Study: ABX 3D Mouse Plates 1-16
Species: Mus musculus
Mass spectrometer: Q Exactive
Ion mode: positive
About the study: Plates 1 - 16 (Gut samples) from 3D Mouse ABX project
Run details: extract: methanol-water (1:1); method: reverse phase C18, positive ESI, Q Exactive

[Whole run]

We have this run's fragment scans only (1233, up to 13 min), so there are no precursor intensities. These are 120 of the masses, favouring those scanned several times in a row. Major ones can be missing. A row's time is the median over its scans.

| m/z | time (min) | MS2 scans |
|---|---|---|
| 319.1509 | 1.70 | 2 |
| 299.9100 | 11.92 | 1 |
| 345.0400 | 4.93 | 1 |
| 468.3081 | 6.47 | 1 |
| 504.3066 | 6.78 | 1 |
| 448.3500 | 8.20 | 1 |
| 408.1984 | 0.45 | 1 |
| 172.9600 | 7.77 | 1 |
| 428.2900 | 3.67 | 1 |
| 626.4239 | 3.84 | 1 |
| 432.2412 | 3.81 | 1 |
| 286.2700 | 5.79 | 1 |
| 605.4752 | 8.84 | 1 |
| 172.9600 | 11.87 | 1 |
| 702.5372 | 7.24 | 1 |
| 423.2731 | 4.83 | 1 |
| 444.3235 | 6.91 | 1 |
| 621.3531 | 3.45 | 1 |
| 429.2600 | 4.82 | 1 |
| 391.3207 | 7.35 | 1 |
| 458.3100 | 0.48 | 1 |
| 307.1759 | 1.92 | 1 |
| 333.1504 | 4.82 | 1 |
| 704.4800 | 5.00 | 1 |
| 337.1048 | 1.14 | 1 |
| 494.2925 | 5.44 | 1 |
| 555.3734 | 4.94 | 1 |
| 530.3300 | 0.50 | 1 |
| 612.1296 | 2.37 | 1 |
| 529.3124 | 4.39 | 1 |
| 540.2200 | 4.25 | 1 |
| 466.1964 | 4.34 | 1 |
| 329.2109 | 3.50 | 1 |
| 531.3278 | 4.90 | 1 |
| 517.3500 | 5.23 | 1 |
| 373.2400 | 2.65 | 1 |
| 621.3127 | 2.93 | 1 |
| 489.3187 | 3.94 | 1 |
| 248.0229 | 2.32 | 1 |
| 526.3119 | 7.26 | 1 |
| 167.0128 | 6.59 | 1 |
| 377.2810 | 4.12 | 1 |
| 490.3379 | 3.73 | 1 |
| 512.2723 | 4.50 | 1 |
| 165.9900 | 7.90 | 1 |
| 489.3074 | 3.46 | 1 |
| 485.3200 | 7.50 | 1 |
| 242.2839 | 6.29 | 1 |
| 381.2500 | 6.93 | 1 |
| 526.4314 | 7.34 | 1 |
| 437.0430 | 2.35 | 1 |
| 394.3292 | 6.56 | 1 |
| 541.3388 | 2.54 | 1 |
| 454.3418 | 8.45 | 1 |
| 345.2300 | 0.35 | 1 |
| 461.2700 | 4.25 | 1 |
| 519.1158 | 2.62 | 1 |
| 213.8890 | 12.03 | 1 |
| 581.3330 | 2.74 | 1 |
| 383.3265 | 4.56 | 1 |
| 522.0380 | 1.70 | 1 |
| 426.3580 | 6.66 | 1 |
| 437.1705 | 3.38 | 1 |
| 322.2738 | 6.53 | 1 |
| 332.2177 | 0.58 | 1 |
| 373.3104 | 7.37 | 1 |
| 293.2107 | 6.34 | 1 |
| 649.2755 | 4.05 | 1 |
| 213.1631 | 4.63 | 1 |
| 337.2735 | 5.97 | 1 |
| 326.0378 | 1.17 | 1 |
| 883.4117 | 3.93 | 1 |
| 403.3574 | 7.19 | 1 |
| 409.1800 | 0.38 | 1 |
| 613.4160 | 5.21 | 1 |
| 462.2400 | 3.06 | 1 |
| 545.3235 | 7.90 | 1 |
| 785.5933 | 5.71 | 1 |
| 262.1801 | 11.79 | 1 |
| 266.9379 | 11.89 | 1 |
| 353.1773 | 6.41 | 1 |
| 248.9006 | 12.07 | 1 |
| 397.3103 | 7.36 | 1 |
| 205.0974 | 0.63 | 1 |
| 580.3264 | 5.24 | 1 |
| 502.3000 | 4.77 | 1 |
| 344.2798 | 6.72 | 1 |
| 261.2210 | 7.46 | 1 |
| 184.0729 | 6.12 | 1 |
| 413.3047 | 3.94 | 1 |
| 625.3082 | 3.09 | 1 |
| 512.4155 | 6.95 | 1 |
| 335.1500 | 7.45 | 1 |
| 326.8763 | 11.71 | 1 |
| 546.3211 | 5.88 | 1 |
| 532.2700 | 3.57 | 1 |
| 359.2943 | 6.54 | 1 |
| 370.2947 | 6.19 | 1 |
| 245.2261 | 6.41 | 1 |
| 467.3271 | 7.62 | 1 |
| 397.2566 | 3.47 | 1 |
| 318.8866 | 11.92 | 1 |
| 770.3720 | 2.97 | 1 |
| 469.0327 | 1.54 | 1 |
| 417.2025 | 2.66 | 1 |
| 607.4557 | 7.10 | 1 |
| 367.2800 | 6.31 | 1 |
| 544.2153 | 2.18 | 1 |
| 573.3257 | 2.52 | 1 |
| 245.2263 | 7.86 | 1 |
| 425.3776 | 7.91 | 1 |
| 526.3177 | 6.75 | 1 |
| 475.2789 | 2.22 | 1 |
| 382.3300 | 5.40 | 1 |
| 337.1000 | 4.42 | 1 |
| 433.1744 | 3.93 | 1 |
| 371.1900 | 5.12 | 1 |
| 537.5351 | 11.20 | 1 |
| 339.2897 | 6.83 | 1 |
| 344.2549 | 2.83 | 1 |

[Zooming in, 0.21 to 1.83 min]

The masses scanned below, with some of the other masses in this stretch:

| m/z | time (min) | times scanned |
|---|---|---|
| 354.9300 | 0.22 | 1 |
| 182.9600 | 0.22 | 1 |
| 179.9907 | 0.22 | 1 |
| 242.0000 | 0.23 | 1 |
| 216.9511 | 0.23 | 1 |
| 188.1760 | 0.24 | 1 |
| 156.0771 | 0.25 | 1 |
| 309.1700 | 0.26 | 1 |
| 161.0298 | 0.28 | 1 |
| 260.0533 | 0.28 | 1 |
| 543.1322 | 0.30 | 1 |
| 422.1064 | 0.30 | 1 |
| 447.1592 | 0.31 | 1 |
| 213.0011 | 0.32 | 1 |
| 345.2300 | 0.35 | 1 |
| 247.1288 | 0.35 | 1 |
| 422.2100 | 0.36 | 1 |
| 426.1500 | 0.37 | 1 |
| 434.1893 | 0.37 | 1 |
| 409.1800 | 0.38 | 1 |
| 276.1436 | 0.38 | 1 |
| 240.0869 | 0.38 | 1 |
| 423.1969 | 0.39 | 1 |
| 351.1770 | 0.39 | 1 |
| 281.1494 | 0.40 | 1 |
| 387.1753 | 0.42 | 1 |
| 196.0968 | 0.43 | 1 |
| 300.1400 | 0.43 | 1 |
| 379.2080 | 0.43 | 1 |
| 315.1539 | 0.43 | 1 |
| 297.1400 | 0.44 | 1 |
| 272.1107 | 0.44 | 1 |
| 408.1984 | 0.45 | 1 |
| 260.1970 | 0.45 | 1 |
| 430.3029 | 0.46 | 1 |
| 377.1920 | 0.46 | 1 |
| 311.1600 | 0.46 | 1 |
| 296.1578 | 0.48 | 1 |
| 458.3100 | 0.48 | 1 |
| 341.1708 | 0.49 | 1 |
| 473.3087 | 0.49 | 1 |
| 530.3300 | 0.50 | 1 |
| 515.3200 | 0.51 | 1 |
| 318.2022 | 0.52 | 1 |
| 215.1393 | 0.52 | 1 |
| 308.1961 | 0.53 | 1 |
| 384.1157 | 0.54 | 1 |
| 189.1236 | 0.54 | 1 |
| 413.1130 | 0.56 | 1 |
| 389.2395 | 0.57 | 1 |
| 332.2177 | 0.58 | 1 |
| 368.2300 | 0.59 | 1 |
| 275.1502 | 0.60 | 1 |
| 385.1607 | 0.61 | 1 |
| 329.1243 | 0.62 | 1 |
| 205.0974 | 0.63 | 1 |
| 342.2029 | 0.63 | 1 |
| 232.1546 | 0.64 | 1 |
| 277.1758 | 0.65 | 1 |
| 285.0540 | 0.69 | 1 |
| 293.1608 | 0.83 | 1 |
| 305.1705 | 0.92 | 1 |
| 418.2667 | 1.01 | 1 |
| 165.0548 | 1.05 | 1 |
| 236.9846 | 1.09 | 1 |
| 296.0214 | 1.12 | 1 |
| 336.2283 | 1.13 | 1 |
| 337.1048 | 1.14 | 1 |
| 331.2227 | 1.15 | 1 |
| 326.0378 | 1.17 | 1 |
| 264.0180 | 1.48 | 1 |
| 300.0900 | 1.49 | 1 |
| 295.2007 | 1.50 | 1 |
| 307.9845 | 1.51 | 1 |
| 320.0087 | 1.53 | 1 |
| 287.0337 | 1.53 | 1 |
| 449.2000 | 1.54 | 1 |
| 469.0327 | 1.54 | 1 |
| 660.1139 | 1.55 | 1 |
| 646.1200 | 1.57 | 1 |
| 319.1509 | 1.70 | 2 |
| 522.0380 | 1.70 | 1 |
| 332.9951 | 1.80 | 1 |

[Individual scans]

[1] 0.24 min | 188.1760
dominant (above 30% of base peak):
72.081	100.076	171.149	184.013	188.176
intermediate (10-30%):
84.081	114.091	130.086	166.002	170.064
[M+H]+ of N1-Acetylspermidine (C9H21N3O); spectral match. CC(=O)NCCCNCCCCN. Class: Carboximidic acids and derivatives.
Peak formulas, by exact mass:
  72.081 = C4H10N+ (*CCCCN)
  84.081 = C5H10N+ (C4H12N2O lost)
  100.076 = C5H10NO+ (*CCCNC(C)=O)
  114.091 = C6H12NO+ (C3H10N2 lost)
  171.149 = C9H19N2O+ (NH3 lost)
  188.176 = precursor

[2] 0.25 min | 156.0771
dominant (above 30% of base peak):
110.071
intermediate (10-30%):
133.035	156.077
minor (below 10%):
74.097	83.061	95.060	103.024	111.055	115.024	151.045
Likely histidine, NC(Cc1c[nH]cn1)C(=O)O (C6H9N3O2, [M+H]+). Likely class: Carboxylic acids and derivatives. This scan alone may not settle the call.
Peak formulas, by exact mass:
  83.061 = C4H7N2+ (*Cc1c[nH]cn1)
  95.060 = C5H7N2+ (CH3NO2 lost)
  110.071 = C5H8N3+ histidine immonium
  111.055 = C5H7N2O+ (CH3NO lost)
  156.077 = precursor
Candidates for C6H9N3O2 [M+H]+, with the chance of each:
  histidine, NC(Cc1c[nH]cn1)C(=O)O 0.85
  not listed 0.15

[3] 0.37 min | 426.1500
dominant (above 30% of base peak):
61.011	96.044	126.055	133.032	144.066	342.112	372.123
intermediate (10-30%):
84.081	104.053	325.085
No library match. No confident formula. Small ions: 144.066 C6H10NO3+, 126.055 C6H8NO2+, 96.044 C5H6NO+, 84.081 C5H10N+. Possible markers: 84.081 (lysine or pipecolate immonium).

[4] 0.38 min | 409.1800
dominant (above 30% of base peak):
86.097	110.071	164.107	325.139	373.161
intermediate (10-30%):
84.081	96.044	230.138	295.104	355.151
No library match. Formula candidates: C15H26N6NaO6+ 0.09. Small ions: 164.107 C10H14NO+, 110.071 C5H8N3+, 96.044 C5H6NO+, 86.097 C5H12N+, 84.081 C5H10N+. Possible markers: 110.071 (histidine immonium), 86.097 (leucine or isoleucine immonium), 84.081 (lysine or pipecolate immonium).

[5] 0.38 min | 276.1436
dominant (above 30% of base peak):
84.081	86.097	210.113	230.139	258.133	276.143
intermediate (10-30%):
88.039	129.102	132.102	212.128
Composition C12H22NO6+; not identified further. Likely class: Carboxylic acids and derivatives.
Peak formulas, by exact mass:
  84.081 = C5H10N+ (C7H12O6 lost)
  86.097 = C5H12N+ (C7H10O6 lost)
  88.039 = C3H6NO2+ (C9H16O4 lost)
  132.102 = C6H14NO2+ (C6H8O4 lost)
  210.113 = C11H16NO3+
  212.128 = C11H18NO3+ (CH2O2 + H2O lost)
  230.139 = C11H20NO4+ (CH2O2 lost)
  258.133 = C12H20NO5+ (H2O lost)
  276.143 = precursor

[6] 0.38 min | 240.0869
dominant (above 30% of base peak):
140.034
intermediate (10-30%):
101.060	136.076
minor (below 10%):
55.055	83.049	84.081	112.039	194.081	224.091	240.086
Likely formula C11H13NO5 ([M+H]+, ion C11H14NO5+). Likely class: Pyridines and derivatives.
Peak formulas, by exact mass:
  55.055 = C4H7+ (C7H7NO5 lost)
  83.049 = C5H7O+ (C6H7NO4 lost)
  84.081 = C5H10N+ (C6H4O5 lost)
  101.060 = C5H9O2+ (C6H5NO3 lost)
  112.039 = C5H6NO2+ (C6H8O3 lost)
  136.076 = C8H10NO+ (C3H4O4 lost)
  140.034 = C6H6NO3+ (C5H8O2 lost)
  194.081 = C10H12NO3+ (CH2O2 lost)
  240.086 = precursor

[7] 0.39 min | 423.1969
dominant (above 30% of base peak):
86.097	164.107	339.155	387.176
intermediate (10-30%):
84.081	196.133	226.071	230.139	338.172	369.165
Likely formula C17H30N2O10 ([M+H]+, ion C17H31N2O10+). Likely class: Carboxylic acids and derivatives.
Peak formulas, by exact mass:
  84.081 = C5H10N+
  86.097 = C5H12N+
  164.107 = C10H14NO+
  196.133 = C11H18NO2+
  226.071 = C10H12NO5+
  230.139 = C11H20NO4+ (C6H11NO6 lost)
  339.155 = C16H23N2O6+
  369.165 = C17H25N2O7+ (3 H2O lost)
  387.176 = C17H27N2O8+ (2 H2O lost)
Candidates for C17H30N2O10 [M+H]+, with the chance of each:
  N-Fructosyl isoleucylglutamate, CCC(C)C(NCC1(O)OCC(O)C(O)C1O)C(=O)NC(CCC(=O)O)C(=O)O 0.14
  CC(C)CC(NCC(=O)C(O)C(O)C(O)CO)C(=O)NC(CCC(=O)O)C(=O)O (in silico) 0.10
  not listed 0.76

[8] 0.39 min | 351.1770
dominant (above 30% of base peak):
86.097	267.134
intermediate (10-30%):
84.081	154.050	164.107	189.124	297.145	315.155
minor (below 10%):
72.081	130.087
Likely formula C14H26N2O8 ([M+H]+, ion C14H27N2O8+). Likely class: Carboxylic acids and derivatives.
Peak formulas, by exact mass:
  72.081 = C4H10N+
  84.081 = C5H10N+
  86.097 = C5H12N+
  130.087 = C6H12NO2+
  154.050 = C7H8NO3+
  164.107 = C10H14NO+
  189.124 = C8H17N2O3+ (C6H10O5 lost)
  267.134 = C13H19N2O4+
  297.145 = C14H21N2O5+ (3 H2O lost)
  315.155 = C14H23N2O6+ (2 H2O lost)
Candidates for C14H26N2O8 [M+H]+, with the chance of each:
  CC(C)CC(NCC(=O)C(O)C(O)C(O)CO)C(=O)NCC(=O)O (in silico) 0.10
  CC(C)CC(NC(C=O)C(O)C(O)C(O)CO)C(=O)NCC(=O)O (in silico) 0.03
  not listed 0.87

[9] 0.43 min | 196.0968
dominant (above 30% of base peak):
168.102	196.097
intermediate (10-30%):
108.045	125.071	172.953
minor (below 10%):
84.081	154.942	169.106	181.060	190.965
Likely formula C10H13NO3 ([M+H]+, ion C10H14NO3+). Likely class: Pyridines and derivatives.
Peak formulas, by exact mass:
  84.081 = C5H10N+ (C5H4O3 lost)
  108.045 = C6H6NO+ (C4H8O2 lost)
  168.102 = C9H14NO2+ (CO lost)
  196.097 = precursor
Candidates for C10H13NO3 [M+H]+, with the chance of each:
  5-(1-hydroxybutyl)pyridine-2-carboxylic acid, CCCC(O)c1ccc(C(=O)O)nc1 0.16
  5-(2-hydroxybutyl)pyridine-2-carboxylic acid, CCC(O)Cc1ccc(C(=O)O)nc1 0.07
  not listed 0.77

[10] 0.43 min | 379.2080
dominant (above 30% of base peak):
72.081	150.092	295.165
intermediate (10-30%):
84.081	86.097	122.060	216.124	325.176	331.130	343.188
Likely formula C16H30N2O8 ([M+H]+, ion C16H31N2O8+). Likely class: Carboxylic acids and derivatives.
Peak formulas, by exact mass:
  72.081 = C4H10N+
  84.081 = C5H10N+
  86.097 = C5H12N+
  122.060 = C7H8NO+
  150.092 = C9H12NO+
  216.124 = C10H18NO4+ (C6H13NO4 lost)
  295.165 = C15H23N2O4+
  325.176 = C16H25N2O5+ (3 H2O lost)
  343.188 = C16H27N2O6+ (2 H2O lost)
Candidates for C16H30N2O8 [M+H]+, with the chance of each:
  CC(C)C(NC(=O)C(NCC(=O)C(O)C(O)C(O)CO)C(C)C)C(=O)O (in silico) 0.12
  CC(C)C(NC(=O)C(NCC1(O)OC(CO)C(O)C1O)C(C)C)C(=O)O (in silico) 0.04
  not listed 0.84

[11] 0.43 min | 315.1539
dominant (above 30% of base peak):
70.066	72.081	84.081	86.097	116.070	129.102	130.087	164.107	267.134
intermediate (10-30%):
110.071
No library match. Formula candidates: C14H23N2O6+ 0.61. If right, neutral C14H22N2O6, [M+H]+. Under C14H23N2O6+: fragment formulas: 267.134 C13H19N2O4+, 164.107 C10H14NO+, 130.087 C6H12NO2+, 129.102 C6H13N2O+, 116.070 C5H10NO2+, 86.097 C5H12N+, 84.081 C5H10N+, 72.081 C4H10N+, 70.066 C4H8N+.

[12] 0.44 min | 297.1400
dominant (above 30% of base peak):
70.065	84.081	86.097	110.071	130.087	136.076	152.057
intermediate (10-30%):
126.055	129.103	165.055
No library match. No confident formula. Small ions: 136.076 C8H10NO+, 130.087 C6H12NO2+, 129.103 C6H13N2O+, 126.055 C6H8NO2+, 86.097 C5H12N+, 84.081 C5H10N+, 70.065 C4H8N+. Possible markers: 136.076 (tyrosine immonium), 86.097 (leucine or isoleucine immonium), 84.081 (lysine or pipecolate immonium).

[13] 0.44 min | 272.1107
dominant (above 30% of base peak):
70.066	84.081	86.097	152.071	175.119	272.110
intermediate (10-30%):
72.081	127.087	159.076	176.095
Best ion formula, uncertain: C10H19NNaO6+. Another ion of the same compound would help confirm this.
Peak formulas, by exact mass:
  70.066 = C4H8N+
  72.081 = C4H10N+
  84.081 = C5H10N+ (C5H9NaO6 lost)
  86.097 = C5H12N+ (C5H7NaO6 lost)
  152.071 = C8H10NO2+
  272.110 = precursor

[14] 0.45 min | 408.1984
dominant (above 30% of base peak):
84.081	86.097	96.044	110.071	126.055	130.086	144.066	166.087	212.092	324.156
Likely formula C16H29N3O9 ([M+H]+, ion C16H30N3O9+).
Peak formulas, by exact mass:
  84.081 = C5H10N+
  86.097 = C5H12N+
  96.044 = C5H6NO+
  110.071 = C5H8N3+
  126.055 = C6H8NO2+
  130.086 = C6H12NO2+
  144.066 = C6H10NO3+
  166.087 = C9H12NO2+
  212.092 = C10H14NO4+ (C6H16N2O5 lost)
  324.156 = C15H22N3O5+

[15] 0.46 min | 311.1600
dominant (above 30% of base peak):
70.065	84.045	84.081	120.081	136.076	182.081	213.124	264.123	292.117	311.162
Best ion formula, uncertain: C15H23N2O5+.
Peak formulas, by exact mass:
  70.065 = C4H8N+
  84.045 = C4H6NO+
  84.081 = C5H10N+
  120.081 = C8H10N+ (C7H13NO5 lost)
  136.076 = C8H10NO+ (C7H13NO4 lost)
  182.081 = C9H12NO3+ (C6H11NO2 lost)
  213.124 = C10H17N2O3+ (C5H6O2 lost)
  264.123 = C14H18NO4+ (CH5NO lost)
  311.162 = precursor

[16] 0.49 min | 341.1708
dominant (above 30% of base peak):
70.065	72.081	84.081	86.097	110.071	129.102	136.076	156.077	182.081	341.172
Composition C16H25N2O6+; not identified further.
Peak formulas, by exact mass:
  70.065 = C4H8N+
  72.081 = C4H10N+
  84.081 = C5H10N+
  86.097 = C5H12N+
  129.102 = C6H13N2O+
  136.076 = C8H10NO+
  182.081 = C9H12NO3+ (C7H13NO3 lost)
  341.172 = precursor
Candidates for C16H24N2O6 [M+H]+, with the chance of each:
  Miridesap, O=C(O)C1CCCN1C(=O)CCCCC(=O)N1CCCC1C(=O)O 0.11
  not listed 0.89

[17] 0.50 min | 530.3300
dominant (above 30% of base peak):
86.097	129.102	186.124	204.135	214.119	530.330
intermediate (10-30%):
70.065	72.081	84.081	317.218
Likely formula C23H43N7O7 ([M+H]+, ion C23H44N7O7+). Likely class: Polypeptides.
Peak formulas, by exact mass:
  70.065 = C4H8N+
  72.081 = C4H10N+
  84.081 = C5H10N+
  86.097 = C5H12N+
  129.102 = C6H13N2O+
  186.124 = C8H16N3O2+
  204.135 = C8H18N3O3+
  214.119 = C9H16N3O3+
  317.218 = C14H29N4O4+
  530.330 = precursor

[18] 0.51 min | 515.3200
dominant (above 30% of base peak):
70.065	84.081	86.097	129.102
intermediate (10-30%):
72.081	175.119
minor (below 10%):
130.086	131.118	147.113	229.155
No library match. No confident formula. Small ions: 147.113 C6H15N2O2+, 131.118 C6H15N2O+, 129.102 C6H13N2O+, 86.097 C5H12N+, 84.081 C5H10N+, 72.081 C4H10N+, 70.065 C4H8N+. Possible markers: 86.097 (leucine or isoleucine immonium), 84.081 (lysine or pipecolate immonium), 70.065 (proline immonium).

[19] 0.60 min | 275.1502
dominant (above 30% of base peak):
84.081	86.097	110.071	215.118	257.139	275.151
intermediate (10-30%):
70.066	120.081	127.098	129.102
Composition C14H19N4O2+; not identified further.
Peak formulas, by exact mass:
  70.066 = C4H8N+
  84.081 = C5H10N+ (C9H9N3O2 lost)
  86.097 = C5H12N+ (C9H7N3O2 lost)
  110.071 = C5H8N3+ (C9H11NO2 lost)
  120.081 = C8H10N+ (C6H9N3O2 lost)
  127.098 = C5H11N4+ (C9H8O2 lost)
  129.102 = C6H13N2O+ (C8H6N2O lost)
  215.118 = C13H15N2O+ (CH4N2O lost)
  257.139 = C14H17N4O+ (H2O lost)
  275.151 = precursor

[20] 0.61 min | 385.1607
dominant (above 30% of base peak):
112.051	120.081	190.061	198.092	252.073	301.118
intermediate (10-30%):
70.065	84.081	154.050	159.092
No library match. No confident formula. Small ions: 159.092 C10H11N2+, 154.050 C7H8NO3+, 120.081 C8H10N+, 112.051 C4H6N3O+, 84.081 C5H10N+, 70.065 C4H8N+. Possible markers: 159.092 (tryptophan immonium), 120.081 (phenylalanine immonium), 84.081 (lysine or pipecolate immonium).

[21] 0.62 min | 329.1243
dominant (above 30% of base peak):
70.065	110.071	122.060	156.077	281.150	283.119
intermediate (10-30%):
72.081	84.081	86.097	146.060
Likely formula C16H16N4O4 ([M+H]+, ion C16H17N4O4+). Likely class: Carboxylic acids and derivatives.
Peak formulas, by exact mass:
  70.065 = C4H8N+
  72.081 = C4H10N+
  84.081 = C5H10N+
  110.071 = C5H8N3+
  122.060 = C7H8NO+
  146.060 = C9H8NO+ (C7H9N3O3 lost)
  156.077 = C6H10N3O2+ (C10H7NO2 lost)
  283.119 = C15H15N4O2+ (CH2O2 lost)

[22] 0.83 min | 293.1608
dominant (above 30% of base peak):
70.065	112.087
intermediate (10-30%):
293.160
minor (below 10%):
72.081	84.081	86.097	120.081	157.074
Best ion formula, uncertain: C14H21N4O3+.
Peak formulas, by exact mass:
  70.065 = C4H8N+
  72.081 = C4H10N+
  84.081 = C5H10N+
  112.087 = C5H10N3+ (C9H11NO3 lost)
  293.160 = precursor

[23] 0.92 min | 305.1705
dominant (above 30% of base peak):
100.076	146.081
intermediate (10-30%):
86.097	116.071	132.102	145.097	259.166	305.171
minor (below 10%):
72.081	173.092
Likely formula C13H24N2O6 ([M+H]+, ion C13H25N2O6+). Likely class: Carboxylic acids and derivatives.
Peak formulas, by exact mass:
  72.081 = C4H10N+
  86.097 = C5H12N+
  100.076 = C5H10NO+
  116.071 = C5H10NO2+ (C8H15NO4 lost)
  132.102 = C6H14NO2+ (C7H11NO4 lost)
  145.097 = C6H13N2O2+ (C7H12O4 lost)
  146.081 = C6H12NO3+ (C7H13NO3 lost)
  173.092 = C7H13N2O3+ (C6H12O3 lost)
  259.166 = C12H23N2O4+ (CH2O2 lost)
  305.171 = precursor
Candidates for C13H24N2O6 [M+H]+, with the chance of each:
  CCC(C)C(NC(=O)C(NC(C)C(=O)O)C(C)O)C(=O)O (in silico) 0.05
  CCC(C)C(NC(=O)C(C)NC(C(=O)O)C(C)O)C(=O)O (in silico) 0.05
  not listed 0.90

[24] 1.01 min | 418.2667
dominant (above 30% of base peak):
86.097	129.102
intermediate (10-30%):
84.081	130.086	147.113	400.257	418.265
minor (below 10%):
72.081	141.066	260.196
Likely formula C18H35N5O6 ([M+H]+, ion C18H36N5O6+). Likely class: Polypeptides.
Peak formulas, by exact mass:
  72.081 = C4H10N+
  84.081 = C5H10N+
  86.097 = C5H12N+
  129.102 = C6H13N2O+
  130.086 = C6H12NO2+
  141.066 = C6H9N2O2+
  147.113 = C6H15N2O2+
  260.196 = C12H26N3O3+ (C6H10N2O3 lost)
  400.257 = C18H34N5O5+ (H2O lost)
  418.265 = precursor

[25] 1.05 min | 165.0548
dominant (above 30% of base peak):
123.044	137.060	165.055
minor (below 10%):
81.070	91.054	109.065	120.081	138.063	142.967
Composition C9H9O3+; not identified further.
Peak formulas, by exact mass:
  109.065 = C7H9O+ (C2O2 lost)
  123.044 = C7H7O2+ (C2H2O lost)
  137.060 = C8H9O2+ (CO lost)
  165.055 = precursor

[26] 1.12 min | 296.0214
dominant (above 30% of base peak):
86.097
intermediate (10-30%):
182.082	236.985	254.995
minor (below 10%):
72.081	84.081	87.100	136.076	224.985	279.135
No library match. No confident formula. Small ions: 86.097 C5H12N+, 72.081 C4H10N+. Possible markers: 86.097 (leucine or isoleucine immonium).

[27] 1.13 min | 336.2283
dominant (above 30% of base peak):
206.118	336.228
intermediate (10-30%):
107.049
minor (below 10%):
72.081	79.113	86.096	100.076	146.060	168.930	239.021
Likely formula C18H29N3O3 ([M+H]+, ion C18H30N3O3+). Likely class: Phenols.
Peak formulas, by exact mass:
  72.081 = C4H10N+
  100.076 = C5H10NO+
  107.049 = C7H7O+
  146.060 = C9H8NO+ (C9H22N2O2 lost)
  206.118 = C12H16NO2+ (C6H14N2O lost)
  336.228 = precursor
Candidates for C18H29N3O3 [M+H]+, with the chance of each:
  CC(=O)NCCCCNCCCNC(=O)CCc1ccc(O)cc1 (in silico) 0.22
  not listed 0.78

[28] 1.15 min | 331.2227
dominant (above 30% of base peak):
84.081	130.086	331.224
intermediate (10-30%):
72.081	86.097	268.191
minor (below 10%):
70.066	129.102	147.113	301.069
Likely formula C16H30N2O5 ([M+H]+, ion C16H31N2O5+). Likely class: Carboxylic acids and derivatives.
Peak formulas, by exact mass:
  70.066 = C4H8N+
  72.081 = C4H10N+
  84.081 = C5H10N+
  86.097 = C5H12N+
  130.086 = C6H12NO2+
  147.113 = C6H15N2O2+ (C10H16O3 lost)
  268.191 = C15H26NO3+ (CH5NO2 lost)
  331.224 = precursor
Candidates for C16H30N2O5 [M+H]+, with the chance of each:
  NC(CCCCNC(=O)CCCCCCCCC(=O)O)C(=O)O (in silico) 0.12
  NCCCCC(NC(=O)CCCCCCCCC(=O)O)C(=O)O (in silico) 0.07
  not listed 0.81

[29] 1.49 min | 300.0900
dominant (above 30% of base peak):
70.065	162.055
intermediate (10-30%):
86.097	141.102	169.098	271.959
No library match. No confident formula. Small ions: 86.097 C5H12N+, 70.065 C4H8N+. Possible markers: 86.097 (leucine or isoleucine immonium), 70.065 (proline immonium).

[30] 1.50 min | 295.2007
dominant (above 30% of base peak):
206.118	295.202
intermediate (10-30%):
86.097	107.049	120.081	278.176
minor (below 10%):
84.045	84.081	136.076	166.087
Composition C16H27N2O3+; not identified further.
Peak formulas, by exact mass:
  84.045 = C4H6NO+
  84.081 = C5H10N+
  86.097 = C5H12N+
  107.049 = C7H7O+ (C9H20N2O2 lost)
  120.081 = C8H10N+ (C8H17NO3 lost)
  136.076 = C8H10NO+ (C8H17NO2 lost)
  166.087 = C9H12NO2+ (C7H15NO lost)
  206.118 = C12H16NO2+ (C4H11NO lost)
  278.176 = C16H24NO3+ (NH3 lost)
  295.202 = precursor

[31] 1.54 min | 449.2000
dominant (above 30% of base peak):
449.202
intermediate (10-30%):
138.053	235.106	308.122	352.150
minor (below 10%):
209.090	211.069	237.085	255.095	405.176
Likely formula C19H30N4O7 ([M+Na]+, ion C19H30N4NaO7+). Likely class: Polypeptides.
Peak formulas, by exact mass:
  138.053 = C5H9NNaO2+
  209.090 = C8H14N2NaO3+
  211.069 = C7H12N2NaO4+
  235.106 = C10H16N2NaO3+
  237.085 = C9H14N2NaO4+
  308.122 = C12H19N3NaO5+ (C7H11NO2 lost)
  449.202 = precursor

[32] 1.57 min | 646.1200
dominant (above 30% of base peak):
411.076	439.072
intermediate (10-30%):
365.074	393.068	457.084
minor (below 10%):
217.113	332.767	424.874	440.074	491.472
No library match. Formula candidates: C29H28NO14S+ 0.15.

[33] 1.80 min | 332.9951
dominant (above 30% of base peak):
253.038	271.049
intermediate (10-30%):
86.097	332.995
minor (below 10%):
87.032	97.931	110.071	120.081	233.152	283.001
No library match. No confident formula. Mass differences fit SO3 to 253.038. Small ions: 120.081 C8H10N+, 110.071 C5H8N3+, 86.097 C5H12N+.

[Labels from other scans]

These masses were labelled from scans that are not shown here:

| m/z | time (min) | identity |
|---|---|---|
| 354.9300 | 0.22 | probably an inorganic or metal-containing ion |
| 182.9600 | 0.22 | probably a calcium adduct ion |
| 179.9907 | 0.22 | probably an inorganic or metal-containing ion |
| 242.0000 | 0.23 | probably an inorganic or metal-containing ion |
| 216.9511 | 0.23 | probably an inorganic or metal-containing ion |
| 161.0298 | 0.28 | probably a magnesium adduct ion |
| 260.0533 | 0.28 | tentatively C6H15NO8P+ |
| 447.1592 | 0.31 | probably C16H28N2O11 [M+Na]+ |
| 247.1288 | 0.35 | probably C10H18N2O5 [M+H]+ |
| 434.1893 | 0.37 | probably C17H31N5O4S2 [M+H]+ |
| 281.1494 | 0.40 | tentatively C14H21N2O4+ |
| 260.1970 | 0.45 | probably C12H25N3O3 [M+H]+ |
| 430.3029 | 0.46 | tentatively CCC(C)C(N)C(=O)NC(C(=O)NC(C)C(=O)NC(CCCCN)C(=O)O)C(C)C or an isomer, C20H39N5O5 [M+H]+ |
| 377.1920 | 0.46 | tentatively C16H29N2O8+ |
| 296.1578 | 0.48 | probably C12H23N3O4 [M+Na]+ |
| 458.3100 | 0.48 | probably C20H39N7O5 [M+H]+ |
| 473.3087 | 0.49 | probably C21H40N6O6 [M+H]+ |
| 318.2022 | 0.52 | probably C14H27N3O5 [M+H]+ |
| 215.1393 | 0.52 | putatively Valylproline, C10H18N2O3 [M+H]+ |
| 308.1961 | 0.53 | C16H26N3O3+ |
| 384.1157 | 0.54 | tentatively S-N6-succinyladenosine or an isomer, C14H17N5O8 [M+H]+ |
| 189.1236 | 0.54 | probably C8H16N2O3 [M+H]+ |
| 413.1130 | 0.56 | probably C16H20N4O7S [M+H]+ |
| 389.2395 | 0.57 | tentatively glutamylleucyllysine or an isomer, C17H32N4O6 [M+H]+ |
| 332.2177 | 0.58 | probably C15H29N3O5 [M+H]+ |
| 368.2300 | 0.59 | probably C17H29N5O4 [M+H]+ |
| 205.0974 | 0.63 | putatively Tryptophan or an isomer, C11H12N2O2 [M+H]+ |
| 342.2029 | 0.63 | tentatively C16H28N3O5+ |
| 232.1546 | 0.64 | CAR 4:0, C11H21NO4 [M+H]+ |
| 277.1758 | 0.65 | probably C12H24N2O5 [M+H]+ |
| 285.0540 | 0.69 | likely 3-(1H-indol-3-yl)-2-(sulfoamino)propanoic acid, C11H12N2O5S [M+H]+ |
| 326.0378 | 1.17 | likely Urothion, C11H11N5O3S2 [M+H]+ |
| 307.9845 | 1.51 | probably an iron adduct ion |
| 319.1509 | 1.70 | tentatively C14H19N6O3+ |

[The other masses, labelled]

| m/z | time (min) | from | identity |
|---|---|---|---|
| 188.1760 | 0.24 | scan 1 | putatively N1-Acetylspermidine, C9H21N3O [M+H]+ |
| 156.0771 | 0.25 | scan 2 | likely histidine, C6H9N3O2 [M+H]+ |
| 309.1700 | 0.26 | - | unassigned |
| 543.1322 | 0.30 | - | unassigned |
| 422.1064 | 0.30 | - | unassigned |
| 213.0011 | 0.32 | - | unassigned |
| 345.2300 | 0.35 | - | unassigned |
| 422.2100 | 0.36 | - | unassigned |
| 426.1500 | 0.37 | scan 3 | unassigned |
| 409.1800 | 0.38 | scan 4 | unassigned |
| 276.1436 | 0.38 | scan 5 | C12H22NO6+ |
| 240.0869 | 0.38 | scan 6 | probably C11H13NO5 [M+H]+ |
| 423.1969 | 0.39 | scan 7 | probably C17H30N2O10 [M+H]+ |
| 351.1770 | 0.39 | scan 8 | probably C14H26N2O8 [M+H]+ |
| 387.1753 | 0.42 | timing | probably [M+H-2H2O]+ of the molecule that gives 423.1969 (C17H30N2O10) |
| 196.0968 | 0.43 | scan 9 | probably C10H13NO3 [M+H]+ |
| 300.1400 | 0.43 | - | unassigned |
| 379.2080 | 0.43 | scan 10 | probably C16H30N2O8 [M+H]+ |
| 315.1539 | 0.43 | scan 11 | unassigned |
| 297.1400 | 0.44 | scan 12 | unassigned |
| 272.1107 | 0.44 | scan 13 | tentatively C10H19NNaO6+ |
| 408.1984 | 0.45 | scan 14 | probably C16H29N3O9 [M+H]+ |
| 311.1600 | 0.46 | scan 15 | tentatively C15H23N2O5+ |
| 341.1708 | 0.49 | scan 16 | C16H25N2O6+ |
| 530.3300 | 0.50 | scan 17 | probably C23H43N7O7 [M+H]+ |
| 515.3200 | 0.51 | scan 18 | unassigned |
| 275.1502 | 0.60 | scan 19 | C14H19N4O2+ |
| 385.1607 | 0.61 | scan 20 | unassigned |
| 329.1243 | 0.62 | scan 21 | probably C16H16N4O4 [M+H]+ |
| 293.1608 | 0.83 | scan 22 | tentatively C14H21N4O3+ |
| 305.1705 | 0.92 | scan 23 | probably C13H24N2O6 [M+H]+ |
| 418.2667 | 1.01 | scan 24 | probably C18H35N5O6 [M+H]+ |
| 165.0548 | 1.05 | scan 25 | C9H9O3+ |
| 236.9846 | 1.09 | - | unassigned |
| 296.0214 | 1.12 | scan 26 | unassigned |
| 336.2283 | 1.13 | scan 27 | probably C18H29N3O3 [M+H]+ |
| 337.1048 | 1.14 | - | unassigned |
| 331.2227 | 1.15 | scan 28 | probably C16H30N2O5 [M+H]+ |
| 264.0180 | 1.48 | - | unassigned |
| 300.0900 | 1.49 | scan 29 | unassigned |
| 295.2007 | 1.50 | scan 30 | C16H27N2O3+ |
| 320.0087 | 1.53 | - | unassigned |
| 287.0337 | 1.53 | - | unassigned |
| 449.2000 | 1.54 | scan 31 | probably C19H30N4O7 [M+Na]+ |
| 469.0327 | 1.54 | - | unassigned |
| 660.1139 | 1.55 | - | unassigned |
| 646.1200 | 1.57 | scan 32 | unassigned |
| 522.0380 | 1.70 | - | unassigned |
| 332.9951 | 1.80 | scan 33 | unassigned |

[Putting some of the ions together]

- At 0.39 min, 2 masses probably come from one molecule, C17H30N2O10: 423.1969 [M+H]+ and 387.1753 [M+H-2H2O]+.